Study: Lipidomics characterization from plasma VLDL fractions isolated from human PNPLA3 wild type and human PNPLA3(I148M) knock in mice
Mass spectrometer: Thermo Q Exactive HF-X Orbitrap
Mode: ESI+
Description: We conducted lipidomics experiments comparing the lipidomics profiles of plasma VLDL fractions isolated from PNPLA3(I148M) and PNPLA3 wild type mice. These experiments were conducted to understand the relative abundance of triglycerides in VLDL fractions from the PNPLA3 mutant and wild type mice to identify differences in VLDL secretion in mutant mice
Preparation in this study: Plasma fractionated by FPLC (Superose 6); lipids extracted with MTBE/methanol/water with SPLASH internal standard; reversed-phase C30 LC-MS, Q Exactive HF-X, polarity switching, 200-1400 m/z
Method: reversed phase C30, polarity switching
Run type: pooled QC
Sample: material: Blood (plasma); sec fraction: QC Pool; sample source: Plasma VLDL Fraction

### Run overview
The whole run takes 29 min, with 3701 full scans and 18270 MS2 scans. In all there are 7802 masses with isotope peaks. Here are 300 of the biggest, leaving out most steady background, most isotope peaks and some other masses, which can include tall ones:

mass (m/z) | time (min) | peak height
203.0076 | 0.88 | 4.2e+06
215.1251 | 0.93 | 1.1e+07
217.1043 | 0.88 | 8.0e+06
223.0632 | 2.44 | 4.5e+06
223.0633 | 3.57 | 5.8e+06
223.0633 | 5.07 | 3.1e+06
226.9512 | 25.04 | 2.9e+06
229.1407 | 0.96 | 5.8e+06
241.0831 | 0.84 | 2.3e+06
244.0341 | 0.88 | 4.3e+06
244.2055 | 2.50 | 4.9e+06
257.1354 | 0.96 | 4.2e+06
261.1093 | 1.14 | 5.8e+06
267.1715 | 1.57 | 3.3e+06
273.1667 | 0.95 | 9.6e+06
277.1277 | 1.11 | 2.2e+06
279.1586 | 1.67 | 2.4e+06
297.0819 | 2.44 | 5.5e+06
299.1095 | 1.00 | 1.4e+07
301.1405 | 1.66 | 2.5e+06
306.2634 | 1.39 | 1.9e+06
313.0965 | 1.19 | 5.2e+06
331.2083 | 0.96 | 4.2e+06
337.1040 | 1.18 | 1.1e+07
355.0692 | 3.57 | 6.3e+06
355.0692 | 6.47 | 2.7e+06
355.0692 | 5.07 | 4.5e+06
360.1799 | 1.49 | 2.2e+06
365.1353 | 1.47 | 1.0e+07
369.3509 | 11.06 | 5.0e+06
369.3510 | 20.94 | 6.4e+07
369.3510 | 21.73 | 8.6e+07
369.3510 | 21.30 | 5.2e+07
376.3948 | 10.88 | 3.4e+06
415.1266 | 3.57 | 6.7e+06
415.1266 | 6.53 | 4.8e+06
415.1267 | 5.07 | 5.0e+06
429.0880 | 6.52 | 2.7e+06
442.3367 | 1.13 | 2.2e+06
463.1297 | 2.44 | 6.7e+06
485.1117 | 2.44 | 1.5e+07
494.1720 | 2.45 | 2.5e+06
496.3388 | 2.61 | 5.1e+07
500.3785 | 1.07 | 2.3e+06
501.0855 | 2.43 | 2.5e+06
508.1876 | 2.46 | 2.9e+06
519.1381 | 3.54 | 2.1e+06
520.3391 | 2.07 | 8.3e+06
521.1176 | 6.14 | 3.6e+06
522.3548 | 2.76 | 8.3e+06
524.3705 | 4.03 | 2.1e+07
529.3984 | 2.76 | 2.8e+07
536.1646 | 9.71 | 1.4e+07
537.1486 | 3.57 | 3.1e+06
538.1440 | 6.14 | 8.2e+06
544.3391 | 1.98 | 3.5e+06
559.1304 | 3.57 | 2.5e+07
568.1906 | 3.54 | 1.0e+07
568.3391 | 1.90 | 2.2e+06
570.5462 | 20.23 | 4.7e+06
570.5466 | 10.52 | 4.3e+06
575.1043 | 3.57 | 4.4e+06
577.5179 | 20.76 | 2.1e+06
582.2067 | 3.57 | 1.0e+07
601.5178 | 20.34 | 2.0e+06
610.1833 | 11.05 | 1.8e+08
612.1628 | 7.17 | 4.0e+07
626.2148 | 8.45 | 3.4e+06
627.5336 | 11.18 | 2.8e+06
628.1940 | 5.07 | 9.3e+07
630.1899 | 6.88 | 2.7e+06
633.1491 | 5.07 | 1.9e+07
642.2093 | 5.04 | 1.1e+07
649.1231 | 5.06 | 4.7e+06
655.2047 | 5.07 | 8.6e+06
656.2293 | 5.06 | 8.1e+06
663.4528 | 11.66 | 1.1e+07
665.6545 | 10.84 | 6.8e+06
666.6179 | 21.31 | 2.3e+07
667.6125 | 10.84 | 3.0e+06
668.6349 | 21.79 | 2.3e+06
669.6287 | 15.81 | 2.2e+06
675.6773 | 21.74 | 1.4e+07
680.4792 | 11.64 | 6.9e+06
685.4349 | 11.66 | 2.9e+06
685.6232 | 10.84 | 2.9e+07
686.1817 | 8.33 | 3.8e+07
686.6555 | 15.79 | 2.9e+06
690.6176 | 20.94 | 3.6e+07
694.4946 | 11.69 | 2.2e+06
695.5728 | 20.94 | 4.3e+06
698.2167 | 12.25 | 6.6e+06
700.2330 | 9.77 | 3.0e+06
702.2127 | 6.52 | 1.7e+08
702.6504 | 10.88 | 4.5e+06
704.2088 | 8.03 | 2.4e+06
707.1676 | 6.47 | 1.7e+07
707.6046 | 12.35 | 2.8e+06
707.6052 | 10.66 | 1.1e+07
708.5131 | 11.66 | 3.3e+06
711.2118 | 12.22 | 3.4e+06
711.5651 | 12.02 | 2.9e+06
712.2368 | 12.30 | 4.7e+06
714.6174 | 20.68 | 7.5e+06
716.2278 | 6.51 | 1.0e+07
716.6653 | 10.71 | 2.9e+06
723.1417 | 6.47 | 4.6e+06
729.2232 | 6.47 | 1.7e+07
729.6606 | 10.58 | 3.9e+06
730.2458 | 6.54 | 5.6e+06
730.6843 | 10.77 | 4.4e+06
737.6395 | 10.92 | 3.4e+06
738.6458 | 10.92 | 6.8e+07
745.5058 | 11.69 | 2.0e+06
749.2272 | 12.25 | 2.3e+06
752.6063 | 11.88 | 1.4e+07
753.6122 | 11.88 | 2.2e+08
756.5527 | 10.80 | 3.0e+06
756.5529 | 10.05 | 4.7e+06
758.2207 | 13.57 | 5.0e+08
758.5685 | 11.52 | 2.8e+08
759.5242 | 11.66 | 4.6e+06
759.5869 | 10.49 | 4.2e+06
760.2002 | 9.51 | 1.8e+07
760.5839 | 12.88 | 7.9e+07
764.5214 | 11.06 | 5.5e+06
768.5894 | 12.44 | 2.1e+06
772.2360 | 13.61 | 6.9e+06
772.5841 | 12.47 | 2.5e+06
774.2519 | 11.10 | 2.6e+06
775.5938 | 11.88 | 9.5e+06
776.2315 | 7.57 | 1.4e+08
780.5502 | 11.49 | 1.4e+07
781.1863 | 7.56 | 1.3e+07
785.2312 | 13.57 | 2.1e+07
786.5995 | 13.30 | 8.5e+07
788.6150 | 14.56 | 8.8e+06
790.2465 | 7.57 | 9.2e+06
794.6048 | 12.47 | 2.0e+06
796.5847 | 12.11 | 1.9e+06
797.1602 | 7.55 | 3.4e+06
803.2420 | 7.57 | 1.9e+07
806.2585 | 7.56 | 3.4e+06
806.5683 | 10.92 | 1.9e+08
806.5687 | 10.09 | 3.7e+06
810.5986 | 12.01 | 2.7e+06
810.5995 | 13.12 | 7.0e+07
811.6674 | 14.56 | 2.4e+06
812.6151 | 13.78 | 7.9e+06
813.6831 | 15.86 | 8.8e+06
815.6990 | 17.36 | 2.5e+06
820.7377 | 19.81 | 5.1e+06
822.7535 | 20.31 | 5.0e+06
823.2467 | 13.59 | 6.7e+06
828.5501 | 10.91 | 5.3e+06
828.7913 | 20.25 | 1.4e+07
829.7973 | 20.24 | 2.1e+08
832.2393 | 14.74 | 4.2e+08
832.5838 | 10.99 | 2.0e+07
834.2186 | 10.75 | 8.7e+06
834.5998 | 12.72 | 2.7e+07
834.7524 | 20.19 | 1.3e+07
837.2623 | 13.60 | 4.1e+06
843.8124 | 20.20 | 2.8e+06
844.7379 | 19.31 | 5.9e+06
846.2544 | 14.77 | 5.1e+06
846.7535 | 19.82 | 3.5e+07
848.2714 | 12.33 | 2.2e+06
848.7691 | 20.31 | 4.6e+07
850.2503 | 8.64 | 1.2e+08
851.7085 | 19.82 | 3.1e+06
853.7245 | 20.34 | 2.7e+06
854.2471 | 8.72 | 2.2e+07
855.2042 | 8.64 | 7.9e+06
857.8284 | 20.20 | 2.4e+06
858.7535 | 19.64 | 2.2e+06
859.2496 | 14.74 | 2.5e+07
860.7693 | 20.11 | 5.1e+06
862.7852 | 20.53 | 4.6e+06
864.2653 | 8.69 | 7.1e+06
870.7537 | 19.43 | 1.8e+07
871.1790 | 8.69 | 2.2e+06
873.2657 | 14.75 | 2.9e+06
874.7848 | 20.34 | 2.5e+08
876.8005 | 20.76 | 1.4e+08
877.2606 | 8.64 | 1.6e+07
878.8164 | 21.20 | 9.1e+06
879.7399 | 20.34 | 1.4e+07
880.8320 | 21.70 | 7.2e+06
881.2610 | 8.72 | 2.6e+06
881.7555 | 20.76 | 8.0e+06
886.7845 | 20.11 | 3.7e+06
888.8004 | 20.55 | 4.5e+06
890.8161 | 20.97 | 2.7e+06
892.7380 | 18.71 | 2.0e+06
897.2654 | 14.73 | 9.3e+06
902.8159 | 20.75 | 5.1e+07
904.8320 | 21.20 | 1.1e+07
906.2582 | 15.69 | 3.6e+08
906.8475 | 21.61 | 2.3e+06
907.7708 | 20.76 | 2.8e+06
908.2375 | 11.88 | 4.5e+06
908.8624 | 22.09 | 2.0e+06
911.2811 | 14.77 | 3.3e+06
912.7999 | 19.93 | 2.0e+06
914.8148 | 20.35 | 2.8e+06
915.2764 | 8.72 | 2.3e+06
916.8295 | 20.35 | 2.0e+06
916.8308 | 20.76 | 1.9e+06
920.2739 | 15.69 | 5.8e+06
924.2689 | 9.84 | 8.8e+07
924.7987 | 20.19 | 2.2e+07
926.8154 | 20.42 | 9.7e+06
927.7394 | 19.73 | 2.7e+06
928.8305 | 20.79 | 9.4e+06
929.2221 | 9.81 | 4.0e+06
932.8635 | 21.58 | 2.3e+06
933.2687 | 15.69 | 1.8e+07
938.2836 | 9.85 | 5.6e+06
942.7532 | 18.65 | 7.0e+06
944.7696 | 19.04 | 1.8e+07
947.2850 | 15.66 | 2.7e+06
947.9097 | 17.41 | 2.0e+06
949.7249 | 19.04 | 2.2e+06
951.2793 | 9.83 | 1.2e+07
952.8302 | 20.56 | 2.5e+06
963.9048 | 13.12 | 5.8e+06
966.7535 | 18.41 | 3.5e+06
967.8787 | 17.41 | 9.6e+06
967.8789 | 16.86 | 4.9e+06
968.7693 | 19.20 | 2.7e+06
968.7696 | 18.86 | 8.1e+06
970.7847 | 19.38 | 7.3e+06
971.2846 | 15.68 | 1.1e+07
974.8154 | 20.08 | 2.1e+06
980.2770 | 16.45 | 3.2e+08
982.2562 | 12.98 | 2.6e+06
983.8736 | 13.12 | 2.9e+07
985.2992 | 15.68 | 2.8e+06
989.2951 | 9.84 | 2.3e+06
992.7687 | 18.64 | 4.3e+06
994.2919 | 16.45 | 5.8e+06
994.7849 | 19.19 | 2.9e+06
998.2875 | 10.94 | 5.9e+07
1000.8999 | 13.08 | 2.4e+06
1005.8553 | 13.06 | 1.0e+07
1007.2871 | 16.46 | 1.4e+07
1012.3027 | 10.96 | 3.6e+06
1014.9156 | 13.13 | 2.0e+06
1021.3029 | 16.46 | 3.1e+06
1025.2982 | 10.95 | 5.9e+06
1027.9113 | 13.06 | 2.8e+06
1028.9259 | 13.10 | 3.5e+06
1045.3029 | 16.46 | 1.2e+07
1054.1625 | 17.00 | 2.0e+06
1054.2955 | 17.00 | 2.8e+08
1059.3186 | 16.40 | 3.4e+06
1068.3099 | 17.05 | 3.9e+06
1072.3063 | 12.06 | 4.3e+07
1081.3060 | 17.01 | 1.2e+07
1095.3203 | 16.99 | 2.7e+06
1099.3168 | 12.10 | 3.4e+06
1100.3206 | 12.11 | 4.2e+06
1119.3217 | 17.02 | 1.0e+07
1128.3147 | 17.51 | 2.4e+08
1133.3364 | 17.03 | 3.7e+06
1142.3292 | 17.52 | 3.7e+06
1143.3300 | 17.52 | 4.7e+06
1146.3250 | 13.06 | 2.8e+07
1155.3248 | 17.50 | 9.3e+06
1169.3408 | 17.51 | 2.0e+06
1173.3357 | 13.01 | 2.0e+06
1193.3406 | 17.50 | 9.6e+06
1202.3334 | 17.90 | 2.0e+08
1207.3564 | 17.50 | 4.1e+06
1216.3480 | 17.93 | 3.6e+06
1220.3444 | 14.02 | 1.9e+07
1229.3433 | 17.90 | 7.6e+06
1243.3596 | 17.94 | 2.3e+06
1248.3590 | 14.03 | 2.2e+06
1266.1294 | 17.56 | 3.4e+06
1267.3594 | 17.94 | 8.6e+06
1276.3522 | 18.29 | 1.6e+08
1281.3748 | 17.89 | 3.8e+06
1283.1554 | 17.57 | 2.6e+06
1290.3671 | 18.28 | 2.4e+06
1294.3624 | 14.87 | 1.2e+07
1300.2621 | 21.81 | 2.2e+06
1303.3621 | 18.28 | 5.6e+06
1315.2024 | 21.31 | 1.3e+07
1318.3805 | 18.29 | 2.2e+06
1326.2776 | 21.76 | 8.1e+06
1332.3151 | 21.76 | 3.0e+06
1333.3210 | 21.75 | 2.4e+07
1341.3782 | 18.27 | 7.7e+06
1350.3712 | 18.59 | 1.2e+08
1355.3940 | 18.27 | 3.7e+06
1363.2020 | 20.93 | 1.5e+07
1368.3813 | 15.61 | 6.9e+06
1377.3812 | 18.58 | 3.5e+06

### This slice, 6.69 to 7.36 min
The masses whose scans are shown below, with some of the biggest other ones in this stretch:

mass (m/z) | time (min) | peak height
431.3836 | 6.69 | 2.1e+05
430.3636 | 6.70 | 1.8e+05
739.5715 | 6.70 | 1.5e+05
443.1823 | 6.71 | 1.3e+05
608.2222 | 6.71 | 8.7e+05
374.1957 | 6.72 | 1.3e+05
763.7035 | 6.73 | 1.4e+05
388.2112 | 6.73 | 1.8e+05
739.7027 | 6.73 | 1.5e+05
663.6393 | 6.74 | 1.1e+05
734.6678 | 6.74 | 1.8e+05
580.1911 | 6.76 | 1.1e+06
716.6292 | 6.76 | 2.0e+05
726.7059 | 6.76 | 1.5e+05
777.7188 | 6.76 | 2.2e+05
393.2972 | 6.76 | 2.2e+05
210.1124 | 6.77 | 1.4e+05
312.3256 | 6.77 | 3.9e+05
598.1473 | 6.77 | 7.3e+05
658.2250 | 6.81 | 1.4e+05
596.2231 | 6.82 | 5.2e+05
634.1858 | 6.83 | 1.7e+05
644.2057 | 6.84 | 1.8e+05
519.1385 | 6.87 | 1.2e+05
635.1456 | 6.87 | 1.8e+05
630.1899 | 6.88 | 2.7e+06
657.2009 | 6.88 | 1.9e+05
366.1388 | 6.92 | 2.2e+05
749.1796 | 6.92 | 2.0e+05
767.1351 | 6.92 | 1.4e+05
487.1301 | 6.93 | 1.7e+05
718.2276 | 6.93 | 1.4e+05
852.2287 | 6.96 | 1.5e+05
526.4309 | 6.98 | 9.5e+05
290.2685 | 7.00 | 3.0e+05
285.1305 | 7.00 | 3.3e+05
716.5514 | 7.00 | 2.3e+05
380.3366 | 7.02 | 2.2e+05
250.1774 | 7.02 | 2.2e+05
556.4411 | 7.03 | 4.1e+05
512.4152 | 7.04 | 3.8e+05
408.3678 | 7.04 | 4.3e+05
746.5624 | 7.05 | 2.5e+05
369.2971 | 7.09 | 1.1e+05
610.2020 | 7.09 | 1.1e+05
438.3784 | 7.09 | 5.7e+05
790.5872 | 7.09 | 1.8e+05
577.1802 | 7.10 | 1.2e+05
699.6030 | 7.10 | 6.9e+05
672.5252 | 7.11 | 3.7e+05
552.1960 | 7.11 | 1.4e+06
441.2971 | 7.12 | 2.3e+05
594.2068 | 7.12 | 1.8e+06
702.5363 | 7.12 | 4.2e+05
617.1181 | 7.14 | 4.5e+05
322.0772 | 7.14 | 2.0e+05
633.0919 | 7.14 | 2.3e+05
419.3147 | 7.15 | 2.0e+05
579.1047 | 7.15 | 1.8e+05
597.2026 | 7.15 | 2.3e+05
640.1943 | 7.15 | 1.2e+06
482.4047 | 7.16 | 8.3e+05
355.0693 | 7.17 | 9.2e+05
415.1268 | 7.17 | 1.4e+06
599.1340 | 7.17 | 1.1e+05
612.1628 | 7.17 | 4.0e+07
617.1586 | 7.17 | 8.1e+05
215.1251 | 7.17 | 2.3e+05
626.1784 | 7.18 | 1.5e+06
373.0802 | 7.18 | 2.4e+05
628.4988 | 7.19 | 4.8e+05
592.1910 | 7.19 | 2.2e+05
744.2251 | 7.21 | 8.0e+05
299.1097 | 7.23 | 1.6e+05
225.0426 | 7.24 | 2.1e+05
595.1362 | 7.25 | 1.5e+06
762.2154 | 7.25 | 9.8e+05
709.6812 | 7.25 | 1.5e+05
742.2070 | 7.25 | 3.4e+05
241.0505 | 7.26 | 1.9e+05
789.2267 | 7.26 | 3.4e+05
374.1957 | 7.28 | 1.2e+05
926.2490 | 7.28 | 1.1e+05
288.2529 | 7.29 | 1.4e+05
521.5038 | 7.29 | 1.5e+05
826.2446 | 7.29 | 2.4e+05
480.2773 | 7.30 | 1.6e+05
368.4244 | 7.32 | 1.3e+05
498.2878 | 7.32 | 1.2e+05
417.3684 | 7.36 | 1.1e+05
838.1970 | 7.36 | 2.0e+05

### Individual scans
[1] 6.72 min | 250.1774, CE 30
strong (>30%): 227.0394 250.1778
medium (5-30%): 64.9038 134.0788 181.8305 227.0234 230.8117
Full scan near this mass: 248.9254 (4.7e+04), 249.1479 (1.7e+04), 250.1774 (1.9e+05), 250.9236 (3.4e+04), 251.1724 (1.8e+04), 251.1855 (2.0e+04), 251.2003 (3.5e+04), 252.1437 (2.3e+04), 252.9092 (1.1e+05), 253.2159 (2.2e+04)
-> Ion formula C13H25NNaO2+; adduct and structure open. This ion alone may not settle the call. Some main peaks are unassigned, so the spectrum may be mixed.

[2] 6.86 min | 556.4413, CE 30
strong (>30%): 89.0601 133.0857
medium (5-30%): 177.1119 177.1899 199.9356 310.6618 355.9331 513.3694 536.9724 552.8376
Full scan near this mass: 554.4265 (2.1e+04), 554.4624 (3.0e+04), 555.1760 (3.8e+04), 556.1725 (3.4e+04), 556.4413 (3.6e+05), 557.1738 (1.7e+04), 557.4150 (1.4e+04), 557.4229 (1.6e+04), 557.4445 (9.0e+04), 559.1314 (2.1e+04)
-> Likely formula C28H58O9 ([M+NH4]+, ion C28H62NO9+). The call may need more than this one scan. Confidence 0.70.
Possible structures for C28H58O9 [M+NH4]+ (probability):
Octaethylene glycol monododecyl ether, CCCCCCCCCCCCOCCOCCOCCOCCOCCOCCOCCOCCO 52%
not listed 48%
Peak formulas, by exact mass:
177.1119 C8H17O4+
133.0857 C6H13O3+
89.0601 C4H9O2+

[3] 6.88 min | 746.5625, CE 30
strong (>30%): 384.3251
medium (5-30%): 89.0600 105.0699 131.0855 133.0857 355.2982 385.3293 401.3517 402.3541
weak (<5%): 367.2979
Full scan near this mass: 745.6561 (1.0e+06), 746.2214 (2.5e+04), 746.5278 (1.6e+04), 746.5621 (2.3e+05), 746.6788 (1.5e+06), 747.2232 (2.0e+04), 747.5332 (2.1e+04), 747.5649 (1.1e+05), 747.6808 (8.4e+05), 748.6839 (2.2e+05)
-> Best ion formula, uncertain: C37H80NO13+. The call may need more than this one scan. The spectrum may be mixed.

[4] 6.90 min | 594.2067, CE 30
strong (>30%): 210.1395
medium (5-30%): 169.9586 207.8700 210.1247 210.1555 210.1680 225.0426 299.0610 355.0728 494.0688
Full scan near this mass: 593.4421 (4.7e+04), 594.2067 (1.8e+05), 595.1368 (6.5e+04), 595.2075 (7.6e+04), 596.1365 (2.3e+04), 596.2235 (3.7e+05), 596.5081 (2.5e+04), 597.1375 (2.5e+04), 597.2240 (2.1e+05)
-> Reads as siloxane background ion. This scan alone may not settle the call. Confidence 0.93.

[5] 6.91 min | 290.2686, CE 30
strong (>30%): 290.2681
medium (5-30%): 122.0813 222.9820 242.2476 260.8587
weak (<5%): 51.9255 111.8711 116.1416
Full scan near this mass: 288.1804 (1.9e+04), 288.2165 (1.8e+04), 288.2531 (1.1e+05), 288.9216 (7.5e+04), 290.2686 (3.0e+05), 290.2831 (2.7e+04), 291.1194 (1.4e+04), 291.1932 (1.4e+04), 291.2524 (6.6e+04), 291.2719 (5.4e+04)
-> Best ion formula, uncertain: C16H36NO3+. Confidence 0.62.
Peak formulas, by exact mass:
290.2681 C16H36NO3+ precursor
242.2476 C15H32NO+
122.0813 C4H12NO3+

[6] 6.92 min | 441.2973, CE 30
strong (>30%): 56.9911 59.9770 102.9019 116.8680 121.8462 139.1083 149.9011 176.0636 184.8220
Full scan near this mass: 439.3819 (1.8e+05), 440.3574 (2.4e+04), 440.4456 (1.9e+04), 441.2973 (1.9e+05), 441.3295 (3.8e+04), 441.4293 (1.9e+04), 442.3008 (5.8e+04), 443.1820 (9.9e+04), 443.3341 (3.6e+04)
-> Best ion formula, uncertain: C26H42NaO4+. This ion alone may not settle the call. Some main peaks are unassigned, so the spectrum may be mixed.

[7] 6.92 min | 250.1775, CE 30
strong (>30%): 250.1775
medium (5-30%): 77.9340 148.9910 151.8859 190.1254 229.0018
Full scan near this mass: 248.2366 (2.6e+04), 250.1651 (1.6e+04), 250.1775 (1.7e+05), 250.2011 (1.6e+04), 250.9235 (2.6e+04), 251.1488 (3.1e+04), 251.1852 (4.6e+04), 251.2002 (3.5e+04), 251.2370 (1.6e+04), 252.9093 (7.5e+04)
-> Ion formula C13H25NNaO2+; adduct and structure open. This ion alone may not settle the call.

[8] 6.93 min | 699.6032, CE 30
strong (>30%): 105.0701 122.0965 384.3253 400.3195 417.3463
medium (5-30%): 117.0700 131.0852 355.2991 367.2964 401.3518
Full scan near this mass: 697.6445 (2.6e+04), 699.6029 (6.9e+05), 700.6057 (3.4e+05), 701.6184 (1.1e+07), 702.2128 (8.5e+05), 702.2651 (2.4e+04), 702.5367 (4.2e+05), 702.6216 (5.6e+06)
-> Best ion formula, uncertain: C44H79N2O4+. Confidence 0.64.
Possible structures for C44H78N2O4 [M+H]+ (probability):
CCCCCCC(O)CC=CCCCCCCCC(=O)NCc1cccc(CNC(=O)CCCCCCCCCCC(O)CCCCCC)c1 (in silico) 15%
not listed 85%
Peak formulas, by exact mass:
401.3518 C26H45N2O+
384.3253 C26H42NO+
367.2964 C21H39N2O3+
355.2991 C25H39O+
131.0852 C10H11+
122.0965 C8H12N+
117.0700 C9H9+
105.0701 C8H9+

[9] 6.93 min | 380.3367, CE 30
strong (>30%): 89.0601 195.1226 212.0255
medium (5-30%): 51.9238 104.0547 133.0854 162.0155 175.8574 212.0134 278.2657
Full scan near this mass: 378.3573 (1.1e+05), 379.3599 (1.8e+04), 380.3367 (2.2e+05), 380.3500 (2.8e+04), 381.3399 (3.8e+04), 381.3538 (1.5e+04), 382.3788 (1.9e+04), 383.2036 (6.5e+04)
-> Best ion formula, uncertain: C20H46NO5+. Some main peaks are unassigned, so the spectrum may be mixed.

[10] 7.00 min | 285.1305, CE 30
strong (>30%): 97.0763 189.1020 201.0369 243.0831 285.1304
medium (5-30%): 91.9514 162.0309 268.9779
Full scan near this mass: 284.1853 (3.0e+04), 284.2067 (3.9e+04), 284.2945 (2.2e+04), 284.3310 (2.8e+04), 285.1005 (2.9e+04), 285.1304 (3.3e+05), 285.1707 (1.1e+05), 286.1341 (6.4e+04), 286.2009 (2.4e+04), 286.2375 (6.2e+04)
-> Mass differences fit C3H6 to 243.0831. Small ions: 97.0763 C5H9N2+.

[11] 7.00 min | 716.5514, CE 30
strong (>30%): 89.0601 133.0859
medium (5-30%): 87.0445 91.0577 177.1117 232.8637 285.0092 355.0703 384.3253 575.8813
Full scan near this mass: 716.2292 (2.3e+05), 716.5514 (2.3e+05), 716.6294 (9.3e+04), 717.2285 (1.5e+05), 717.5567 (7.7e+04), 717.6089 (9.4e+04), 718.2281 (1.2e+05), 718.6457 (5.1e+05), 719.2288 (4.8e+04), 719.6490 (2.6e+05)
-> Tentatively CCCCCCCCCCCCCCOCCOCCOCCOCCOCCOCCOCCOCCOCCOCCOCCO or a related isomer (C36H74O12, [M+NH4]+). Confidence 0.51. Likely class: Organooxygen compounds. The spectrum may be mixed.
Possible structures for C36H74O12 [M+NH4]+ (probability):
CCCCCCCCCCCCCCOCCOCCOCCOCCOCCOCCOCCOCCOCCOCCOCCO 35%
not listed 65%
Peak formulas, by exact mass:
177.1117 C8H17O4+
133.0859 C6H13O3+
89.0601 C4H9O2+
87.0445 C4H7O2+

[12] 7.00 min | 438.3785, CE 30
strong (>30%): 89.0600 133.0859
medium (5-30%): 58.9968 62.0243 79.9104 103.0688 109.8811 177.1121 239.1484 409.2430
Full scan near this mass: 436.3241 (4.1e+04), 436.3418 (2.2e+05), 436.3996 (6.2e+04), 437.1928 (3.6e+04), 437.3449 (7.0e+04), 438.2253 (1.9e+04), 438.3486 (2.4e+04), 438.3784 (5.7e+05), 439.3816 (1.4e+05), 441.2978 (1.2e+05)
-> Likely formula C23H48O6 ([M+NH4]+, ion C23H52NO6+). Confidence 0.87. Likely class: Organooxygen compounds.
Possible structures for C23H48O6 [M+NH4]+ (probability):
2-[2-[2-[2-(2-tridecoxyethoxy)ethoxy]ethoxy]ethoxy]ethanol, CCCCCCCCCCCCCOCCOCCOCCOCCOCCO 13%
CCCCCCCCCCCC(C)OCCOCCOCCOCCOCCO (in silico) 8%
CCCCCCCC(CCCCC)OCCOCCOCCOCCOCCO 3%
not listed 76%
Peak formulas, by exact mass:
239.1484 C10H23O6+

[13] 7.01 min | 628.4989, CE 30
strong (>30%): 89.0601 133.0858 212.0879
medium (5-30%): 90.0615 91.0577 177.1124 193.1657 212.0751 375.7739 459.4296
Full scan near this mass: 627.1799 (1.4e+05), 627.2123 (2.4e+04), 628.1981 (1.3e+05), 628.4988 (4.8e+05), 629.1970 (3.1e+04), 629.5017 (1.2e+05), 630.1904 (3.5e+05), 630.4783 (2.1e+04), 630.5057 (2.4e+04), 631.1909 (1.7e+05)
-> Best ion formula, uncertain: C32H70NO10+. This scan alone may not settle the call. Confidence 0.73.
Possible structures for C32H66O10 [M+NH4]+ (probability):
CCCCCCCCCCCCCCOCCOCCOCCOCCOCCOCCOCCOCCOCCO 24%
CCCCCCCOCCOCCOCCOCCOCCOCCOCCOCCOCCOCCCCCCC 4%
CCCCCCCCOCCOCCOCCOCCOCCOCCOCCOCCOCCOCCCCCC 3%
not listed 69%
Peak formulas, by exact mass:
177.1124 C8H17O4+
133.0858 C6H13O3+
89.0601 C4H9O2+

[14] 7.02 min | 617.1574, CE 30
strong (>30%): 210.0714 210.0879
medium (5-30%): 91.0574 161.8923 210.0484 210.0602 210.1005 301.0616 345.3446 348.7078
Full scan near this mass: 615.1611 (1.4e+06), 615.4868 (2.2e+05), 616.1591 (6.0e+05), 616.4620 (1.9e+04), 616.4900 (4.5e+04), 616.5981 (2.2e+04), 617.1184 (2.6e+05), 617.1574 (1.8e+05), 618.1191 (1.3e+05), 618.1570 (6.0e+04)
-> No annotation. The spectrum may be mixed.

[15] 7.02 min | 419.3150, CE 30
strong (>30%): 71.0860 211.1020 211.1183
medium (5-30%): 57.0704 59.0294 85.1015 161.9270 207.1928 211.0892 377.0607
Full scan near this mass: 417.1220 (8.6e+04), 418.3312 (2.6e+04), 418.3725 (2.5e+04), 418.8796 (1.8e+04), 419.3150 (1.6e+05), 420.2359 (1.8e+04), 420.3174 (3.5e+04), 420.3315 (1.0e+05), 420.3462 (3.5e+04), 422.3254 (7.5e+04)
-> Best ion formula, uncertain: C26H43O4+. Some main peaks are unassigned, so the spectrum may be mixed.

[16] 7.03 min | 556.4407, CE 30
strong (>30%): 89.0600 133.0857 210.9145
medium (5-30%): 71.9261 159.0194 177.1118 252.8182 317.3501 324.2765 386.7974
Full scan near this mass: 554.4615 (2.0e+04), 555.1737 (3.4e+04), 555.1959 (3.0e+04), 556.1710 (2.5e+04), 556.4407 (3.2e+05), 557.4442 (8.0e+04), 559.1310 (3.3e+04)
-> Likely formula C28H58O9 ([M+NH4]+, ion C28H62NO9+). The call may need more than this one scan. Confidence 0.70.
Possible structures for C28H58O9 [M+NH4]+ (probability):
Octaethylene glycol monododecyl ether, CCCCCCCCCCCCOCCOCCOCCOCCOCCOCCOCCOCCO 52%
not listed 48%
Peak formulas, by exact mass:
177.1118 C8H17O4+
133.0857 C6H13O3+
89.0600 C4H9O2+

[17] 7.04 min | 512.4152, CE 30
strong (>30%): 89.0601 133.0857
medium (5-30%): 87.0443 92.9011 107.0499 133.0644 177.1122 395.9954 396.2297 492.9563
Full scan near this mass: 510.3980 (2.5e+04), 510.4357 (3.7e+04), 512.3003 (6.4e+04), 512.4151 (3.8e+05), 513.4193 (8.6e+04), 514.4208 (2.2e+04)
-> Tentatively Dodecylheptaglycol, CCCCCCCCCCCCOCCOCCOCCOCCOCCOCCOCCO or a related isomer (C26H54O8, [M+NH4]+). Confidence 0.51. Likely class: Organooxygen compounds.
Possible structures for C26H54O8 [M+NH4]+ (probability):
Dodecylheptaglycol, CCCCCCCCCCCCOCCOCCOCCOCCOCCOCCOCCO 33%
not listed 67%
Peak formulas, by exact mass:
177.1122 C8H17O4+
133.0857 C6H13O3+
133.0644 C9H9O+
107.0499 C7H7O+
89.0601 C4H9O2+
87.0443 C4H7O2+

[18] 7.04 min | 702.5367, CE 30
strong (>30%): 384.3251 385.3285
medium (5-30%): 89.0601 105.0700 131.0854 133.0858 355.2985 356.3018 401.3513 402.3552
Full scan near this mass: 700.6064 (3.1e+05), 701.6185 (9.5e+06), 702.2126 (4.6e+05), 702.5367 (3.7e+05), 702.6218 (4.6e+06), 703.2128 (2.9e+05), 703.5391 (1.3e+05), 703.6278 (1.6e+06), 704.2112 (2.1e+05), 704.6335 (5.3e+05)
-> Best ion formula, uncertain: C35H76NO12+. The call may need more than this one scan. The spectrum may be mixed.

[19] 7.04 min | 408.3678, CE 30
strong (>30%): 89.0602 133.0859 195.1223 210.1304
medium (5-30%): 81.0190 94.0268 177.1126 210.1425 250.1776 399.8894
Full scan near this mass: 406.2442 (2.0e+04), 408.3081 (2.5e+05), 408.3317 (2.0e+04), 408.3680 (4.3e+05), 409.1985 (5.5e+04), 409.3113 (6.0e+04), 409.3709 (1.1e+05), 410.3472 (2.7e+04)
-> Best ion formula, uncertain: C22H50NO5+. The call may need more than this one scan. Confidence 0.72.
Possible structures for C22H46O5 [M+NH4]+ (probability):
2-[2-[2-(2-tetradecoxyethoxy)ethoxy]ethoxy]ethanol, CCCCCCCCCCCCCCOCCOCCOCCOCCO 19%
not listed 81%
Peak formulas, by exact mass:
195.1223 C8H19O5+

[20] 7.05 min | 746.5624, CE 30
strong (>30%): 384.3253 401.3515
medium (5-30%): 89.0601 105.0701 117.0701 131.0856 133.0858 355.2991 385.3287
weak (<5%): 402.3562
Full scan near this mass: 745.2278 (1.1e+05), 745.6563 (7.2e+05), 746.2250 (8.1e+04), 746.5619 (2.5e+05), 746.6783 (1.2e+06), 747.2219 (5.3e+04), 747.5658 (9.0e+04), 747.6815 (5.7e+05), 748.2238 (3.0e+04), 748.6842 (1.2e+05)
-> Small ions: 133.0858 C6H13O3+, 131.0856 C10H11+, 117.0701 C9H9+, 105.0701 C8H9+, 89.0601 C4H9O2+. Possible markers: 133.0858 (polyethylene glycol unit), 89.0601 (polyethylene glycol unit). The spectrum may be mixed.

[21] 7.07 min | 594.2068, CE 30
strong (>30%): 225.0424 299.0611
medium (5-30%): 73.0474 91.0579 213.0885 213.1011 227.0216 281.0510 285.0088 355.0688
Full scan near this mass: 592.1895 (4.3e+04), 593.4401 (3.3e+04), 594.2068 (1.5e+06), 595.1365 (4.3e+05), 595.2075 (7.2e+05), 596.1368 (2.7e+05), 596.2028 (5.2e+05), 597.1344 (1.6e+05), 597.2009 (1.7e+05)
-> Reads as siloxane background ion. Confidence 0.95.

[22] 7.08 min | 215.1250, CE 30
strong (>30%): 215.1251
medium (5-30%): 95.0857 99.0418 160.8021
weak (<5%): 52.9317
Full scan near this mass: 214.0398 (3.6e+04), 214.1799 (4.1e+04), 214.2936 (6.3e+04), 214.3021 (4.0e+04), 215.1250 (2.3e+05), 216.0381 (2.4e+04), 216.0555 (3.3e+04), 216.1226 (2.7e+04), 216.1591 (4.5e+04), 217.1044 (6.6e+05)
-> Best ion formula, uncertain: C9H20NaO4+. Confidence 0.72.
Peak formulas, by exact mass:
215.1251 C9H20NaO4+ precursor
99.0418 C3H8NaO2+
95.0857 C7H11+

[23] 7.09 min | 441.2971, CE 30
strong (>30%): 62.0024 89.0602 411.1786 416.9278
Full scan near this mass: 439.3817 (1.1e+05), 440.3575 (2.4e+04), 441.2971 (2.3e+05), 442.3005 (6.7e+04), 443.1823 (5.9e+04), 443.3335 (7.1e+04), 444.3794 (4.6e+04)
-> Best ion formula, uncertain: C26H42NaO4+. This ion alone may not settle the call. Some main peaks are unassigned, so the spectrum may be mixed.

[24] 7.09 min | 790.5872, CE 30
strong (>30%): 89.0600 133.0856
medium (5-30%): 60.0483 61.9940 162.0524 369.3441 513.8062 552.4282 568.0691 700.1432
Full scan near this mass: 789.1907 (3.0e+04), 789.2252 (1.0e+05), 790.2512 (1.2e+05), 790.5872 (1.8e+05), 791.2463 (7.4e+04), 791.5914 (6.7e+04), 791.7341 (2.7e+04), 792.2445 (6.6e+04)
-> Small ions: 133.0856 C6H13O3+, 89.0600 C4H9O2+. Possible markers: 133.0856 (polyethylene glycol unit), 89.0600 (polyethylene glycol unit).

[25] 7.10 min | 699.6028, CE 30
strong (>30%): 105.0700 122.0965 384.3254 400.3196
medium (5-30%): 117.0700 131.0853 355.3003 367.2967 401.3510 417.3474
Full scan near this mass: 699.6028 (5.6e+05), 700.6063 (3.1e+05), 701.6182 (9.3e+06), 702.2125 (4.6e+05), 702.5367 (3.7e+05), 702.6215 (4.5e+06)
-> Best ion formula, uncertain: C44H79N2O4+. Confidence 0.64.
Possible structures for C44H78N2O4 [M+H]+ (probability):
CCCCCCC(O)CC=CCCCCCCCC(=O)NCc1cccc(CNC(=O)CCCCCCCCCCC(O)CCCCCC)c1 (in silico) 15%
not listed 85%
Peak formulas, by exact mass:
417.3474 C26H45N2O2+
384.3254 C26H42NO+
367.2967 C21H39N2O3+
355.3003 C25H39O+
131.0853 C10H11+
122.0965 C8H12N+
117.0700 C9H9+
105.0700 C8H9+

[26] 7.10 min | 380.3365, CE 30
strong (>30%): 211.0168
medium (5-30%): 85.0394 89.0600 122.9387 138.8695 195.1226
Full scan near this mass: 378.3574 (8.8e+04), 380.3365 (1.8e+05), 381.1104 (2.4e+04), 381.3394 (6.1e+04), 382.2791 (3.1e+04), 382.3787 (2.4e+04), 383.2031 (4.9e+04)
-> Small ions: 89.0600 C4H9O2+, 85.0394 C3H5N2O+. Possible markers: 89.0600 (polyethylene glycol unit).

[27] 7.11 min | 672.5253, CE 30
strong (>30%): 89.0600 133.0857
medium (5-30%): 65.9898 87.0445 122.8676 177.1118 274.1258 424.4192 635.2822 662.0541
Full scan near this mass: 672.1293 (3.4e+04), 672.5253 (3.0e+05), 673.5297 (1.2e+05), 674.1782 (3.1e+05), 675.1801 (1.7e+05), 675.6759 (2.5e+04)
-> Likely formula C34H70O11 ([M+NH4]+, ion C34H74NO11+). Confidence 0.89. Likely class: Organooxygen compounds.
Possible structures for C34H70O11 [M+NH4]+ (probability):
CCCCCCCCCCCCCCOCCOCCOCCOCCOCCOCCOCCOCCOCCOCCO 28%
CCCCCCCCCCCCC(C)OCCOCCOCCOCCOCCOCCOCCOCCOCCOCCO (in silico) 5%
not listed 67%
Peak formulas, by exact mass:
177.1118 C8H17O4+
133.0857 C6H13O3+
89.0600 C4H9O2+
87.0445 C4H7O2+

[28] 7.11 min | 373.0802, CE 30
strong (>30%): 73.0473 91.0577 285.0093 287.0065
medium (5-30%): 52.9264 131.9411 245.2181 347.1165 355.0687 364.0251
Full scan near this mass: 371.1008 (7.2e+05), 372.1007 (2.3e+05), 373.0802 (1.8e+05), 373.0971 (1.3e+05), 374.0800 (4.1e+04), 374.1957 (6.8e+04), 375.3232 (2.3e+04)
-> Reads as siloxane background ion. Confidence 0.95.

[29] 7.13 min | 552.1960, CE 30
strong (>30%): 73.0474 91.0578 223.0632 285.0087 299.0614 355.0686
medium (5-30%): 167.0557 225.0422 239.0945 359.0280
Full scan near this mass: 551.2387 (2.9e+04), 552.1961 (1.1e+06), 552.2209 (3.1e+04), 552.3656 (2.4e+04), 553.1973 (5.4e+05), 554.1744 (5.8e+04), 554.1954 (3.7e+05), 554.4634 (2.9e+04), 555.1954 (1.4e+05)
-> Reads as siloxane background ion. Confidence 0.95.

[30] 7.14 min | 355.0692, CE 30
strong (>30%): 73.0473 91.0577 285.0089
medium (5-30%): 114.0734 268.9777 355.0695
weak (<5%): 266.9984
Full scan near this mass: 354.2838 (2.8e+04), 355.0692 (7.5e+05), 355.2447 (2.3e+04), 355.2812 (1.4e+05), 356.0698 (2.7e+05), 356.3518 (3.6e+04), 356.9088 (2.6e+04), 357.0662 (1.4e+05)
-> Reads as siloxane background ion. Confidence 0.95.

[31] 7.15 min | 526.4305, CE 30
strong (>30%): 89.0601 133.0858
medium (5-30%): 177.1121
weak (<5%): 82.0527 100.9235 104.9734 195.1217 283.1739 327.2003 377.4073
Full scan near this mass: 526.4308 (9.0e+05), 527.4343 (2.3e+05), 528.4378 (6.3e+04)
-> Likely formula C27H56O8 ([M+NH4]+, ion C27H60NO8+). Confidence 0.97. Likely class: Organooxygen compounds.
Possible structures for C27H56O8 [M+NH4]+ (probability):
CCCCCCCCCCCCCOCCOCCOCCOCCOCCOCCOCCO 19%
CCCCCCCCCCCC(C)OCCOCCOCCOCCOCCOCCOCCO (in silico) 10%
not listed 71%

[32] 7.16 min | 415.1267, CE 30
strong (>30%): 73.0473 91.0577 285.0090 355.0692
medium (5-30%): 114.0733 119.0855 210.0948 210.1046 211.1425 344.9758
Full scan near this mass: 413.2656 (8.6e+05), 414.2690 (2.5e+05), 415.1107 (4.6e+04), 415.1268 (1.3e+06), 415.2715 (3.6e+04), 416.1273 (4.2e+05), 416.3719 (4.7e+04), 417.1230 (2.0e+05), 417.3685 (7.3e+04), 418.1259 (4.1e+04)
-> Reads as siloxane background ion. Confidence 0.95.

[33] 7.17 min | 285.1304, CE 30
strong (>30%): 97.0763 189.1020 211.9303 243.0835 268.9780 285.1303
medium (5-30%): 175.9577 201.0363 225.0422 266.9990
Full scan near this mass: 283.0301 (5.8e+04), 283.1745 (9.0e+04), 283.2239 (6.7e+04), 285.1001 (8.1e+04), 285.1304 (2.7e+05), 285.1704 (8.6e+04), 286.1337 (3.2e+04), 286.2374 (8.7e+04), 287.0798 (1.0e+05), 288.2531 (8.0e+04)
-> Mass differences fit C3H6 to 243.0835.

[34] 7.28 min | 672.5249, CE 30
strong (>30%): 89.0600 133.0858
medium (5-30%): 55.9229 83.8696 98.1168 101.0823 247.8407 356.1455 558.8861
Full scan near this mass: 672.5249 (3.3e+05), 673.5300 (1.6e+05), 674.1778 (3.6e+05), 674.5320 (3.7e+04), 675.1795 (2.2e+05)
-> Best ion formula, uncertain: C34H74NO11+. Confidence 0.69.
Possible structures for C34H70O11 [M+NH4]+ (probability):
CCCCCCCCCCCCCCOCCOCCOCCOCCOCCOCCOCCOCCOCCOCCO 22%
CCCCCCCOCCOCCOCCOCCOCCOCCOCCOCCOCCOCCOCCCCCCC 5%
CCCCCCCCOCCOCCOCCOCCOCCOCCOCCOCCOCCOCCOCCCCCC 5%
not listed 68%
Peak formulas, by exact mass:
133.0858 C6H13O3+
89.0600 C4H9O2+

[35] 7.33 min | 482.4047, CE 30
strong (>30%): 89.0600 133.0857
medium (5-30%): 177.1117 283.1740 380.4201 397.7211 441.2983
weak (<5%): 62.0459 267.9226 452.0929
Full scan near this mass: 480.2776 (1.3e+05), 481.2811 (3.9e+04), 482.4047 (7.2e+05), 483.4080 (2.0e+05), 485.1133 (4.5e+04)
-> Likely formula C25H52O7 ([M+NH4]+, ion C25H56NO7+). Confidence 0.91. Likely class: Organooxygen compounds.
Possible structures for C25H52O7 [M+NH4]+ (probability):
CCCCCCCCCCCCCOCCOCCOCCOCCOCCOCCO 28%
CCCCCCCCCCCC(C)OCCOCCOCCOCCOCCOCCO (in silico) 6%
not listed 66%

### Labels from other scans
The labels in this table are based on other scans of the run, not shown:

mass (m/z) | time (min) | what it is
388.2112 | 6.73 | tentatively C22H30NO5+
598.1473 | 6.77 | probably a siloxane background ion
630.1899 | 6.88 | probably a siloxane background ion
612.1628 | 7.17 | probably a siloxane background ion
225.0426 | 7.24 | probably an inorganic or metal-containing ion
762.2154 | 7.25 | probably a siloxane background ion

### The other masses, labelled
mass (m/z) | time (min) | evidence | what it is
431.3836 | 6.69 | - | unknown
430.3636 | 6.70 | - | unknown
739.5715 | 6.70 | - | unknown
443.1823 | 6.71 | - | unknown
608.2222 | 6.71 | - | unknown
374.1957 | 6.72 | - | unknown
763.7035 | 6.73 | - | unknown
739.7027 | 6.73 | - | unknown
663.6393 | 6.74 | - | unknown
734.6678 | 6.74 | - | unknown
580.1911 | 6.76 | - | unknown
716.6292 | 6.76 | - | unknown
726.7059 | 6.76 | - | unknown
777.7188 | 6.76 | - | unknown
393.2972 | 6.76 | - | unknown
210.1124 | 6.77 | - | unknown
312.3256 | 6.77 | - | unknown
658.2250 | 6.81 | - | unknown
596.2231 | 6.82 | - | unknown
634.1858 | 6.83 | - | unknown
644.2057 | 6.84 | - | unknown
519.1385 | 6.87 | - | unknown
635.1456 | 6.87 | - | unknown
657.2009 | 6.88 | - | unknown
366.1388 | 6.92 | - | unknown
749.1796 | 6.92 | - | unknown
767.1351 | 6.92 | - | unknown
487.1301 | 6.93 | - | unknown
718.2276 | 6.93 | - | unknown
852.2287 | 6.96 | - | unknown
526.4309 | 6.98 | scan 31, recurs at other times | probably C27H56O8 [M+NH4]+ (perhaps background, or a peak's tail)
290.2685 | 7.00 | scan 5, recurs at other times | tentatively C16H36NO3+ (perhaps background, or a peak's tail)
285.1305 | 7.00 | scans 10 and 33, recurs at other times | unknown (perhaps background, or a peak's tail)
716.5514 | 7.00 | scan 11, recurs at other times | tentatively CCCCCCCCCCCCCCOCCOCCOCCOCCOCCOCCOCCOCCOCCOCCOCCO or an isomer, C36H74O12 [M+NH4]+ (the spectrum may be mixed), usually a lab contaminant (perhaps background, or a peak's tail)
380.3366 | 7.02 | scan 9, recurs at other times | tentatively C20H46NO5+ (the spectrum may be mixed) (perhaps background, or a peak's tail)
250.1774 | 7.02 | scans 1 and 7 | probably C13H25NNaO2+ (the spectrum may be mixed)
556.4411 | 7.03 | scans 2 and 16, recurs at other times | probably C28H58O9 [M+NH4]+ (perhaps background, or a peak's tail)
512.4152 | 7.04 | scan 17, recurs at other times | tentatively Dodecylheptaglycol or an isomer, C26H54O8 [M+NH4]+, usually a lab contaminant (perhaps background, or a peak's tail)
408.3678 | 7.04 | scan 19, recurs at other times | tentatively C22H50NO5+ (perhaps background, or a peak's tail)
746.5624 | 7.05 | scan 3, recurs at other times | tentatively C37H80NO13+ (the spectrum may be mixed) (perhaps background, or a peak's tail)
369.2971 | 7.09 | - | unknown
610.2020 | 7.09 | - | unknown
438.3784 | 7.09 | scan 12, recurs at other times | probably C23H48O6 [M+NH4]+ (perhaps background, or a peak's tail)
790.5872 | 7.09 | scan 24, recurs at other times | unknown (perhaps background, or a peak's tail)
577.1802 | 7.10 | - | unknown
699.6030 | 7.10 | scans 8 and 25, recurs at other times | tentatively C44H79N2O4+ (perhaps background, or a peak's tail)
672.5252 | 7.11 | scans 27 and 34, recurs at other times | probably C34H70O11 [M+NH4]+ (perhaps background, or a peak's tail)
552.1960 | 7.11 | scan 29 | probably a siloxane background ion
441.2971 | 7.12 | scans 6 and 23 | tentatively C26H42NaO4+ (the spectrum may be mixed)
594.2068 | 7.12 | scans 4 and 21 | probably a siloxane background ion
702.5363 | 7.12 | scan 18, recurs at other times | tentatively C35H76NO12+ (the spectrum may be mixed) (perhaps background, or a peak's tail)
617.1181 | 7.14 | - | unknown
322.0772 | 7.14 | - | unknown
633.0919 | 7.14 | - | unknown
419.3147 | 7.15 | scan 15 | tentatively C26H43O4+ (the spectrum may be mixed)
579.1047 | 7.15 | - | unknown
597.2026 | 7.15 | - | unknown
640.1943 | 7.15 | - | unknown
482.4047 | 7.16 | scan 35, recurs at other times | probably C25H52O7 [M+NH4]+ (perhaps background, or a peak's tail)
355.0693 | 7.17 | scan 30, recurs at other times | probably a siloxane background ion (perhaps background, or a peak's tail)
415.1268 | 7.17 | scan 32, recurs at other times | probably a siloxane background ion (perhaps background, or a peak's tail)
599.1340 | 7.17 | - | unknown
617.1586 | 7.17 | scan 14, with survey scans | probably an isotope peak of 616.1587
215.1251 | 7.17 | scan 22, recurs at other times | tentatively C9H20NaO4+ (perhaps background, or a peak's tail)
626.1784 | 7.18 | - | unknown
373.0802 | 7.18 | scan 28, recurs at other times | probably a siloxane background ion (perhaps background, or a peak's tail)
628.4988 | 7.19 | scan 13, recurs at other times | tentatively C32H70NO10+ (perhaps background, or a peak's tail)
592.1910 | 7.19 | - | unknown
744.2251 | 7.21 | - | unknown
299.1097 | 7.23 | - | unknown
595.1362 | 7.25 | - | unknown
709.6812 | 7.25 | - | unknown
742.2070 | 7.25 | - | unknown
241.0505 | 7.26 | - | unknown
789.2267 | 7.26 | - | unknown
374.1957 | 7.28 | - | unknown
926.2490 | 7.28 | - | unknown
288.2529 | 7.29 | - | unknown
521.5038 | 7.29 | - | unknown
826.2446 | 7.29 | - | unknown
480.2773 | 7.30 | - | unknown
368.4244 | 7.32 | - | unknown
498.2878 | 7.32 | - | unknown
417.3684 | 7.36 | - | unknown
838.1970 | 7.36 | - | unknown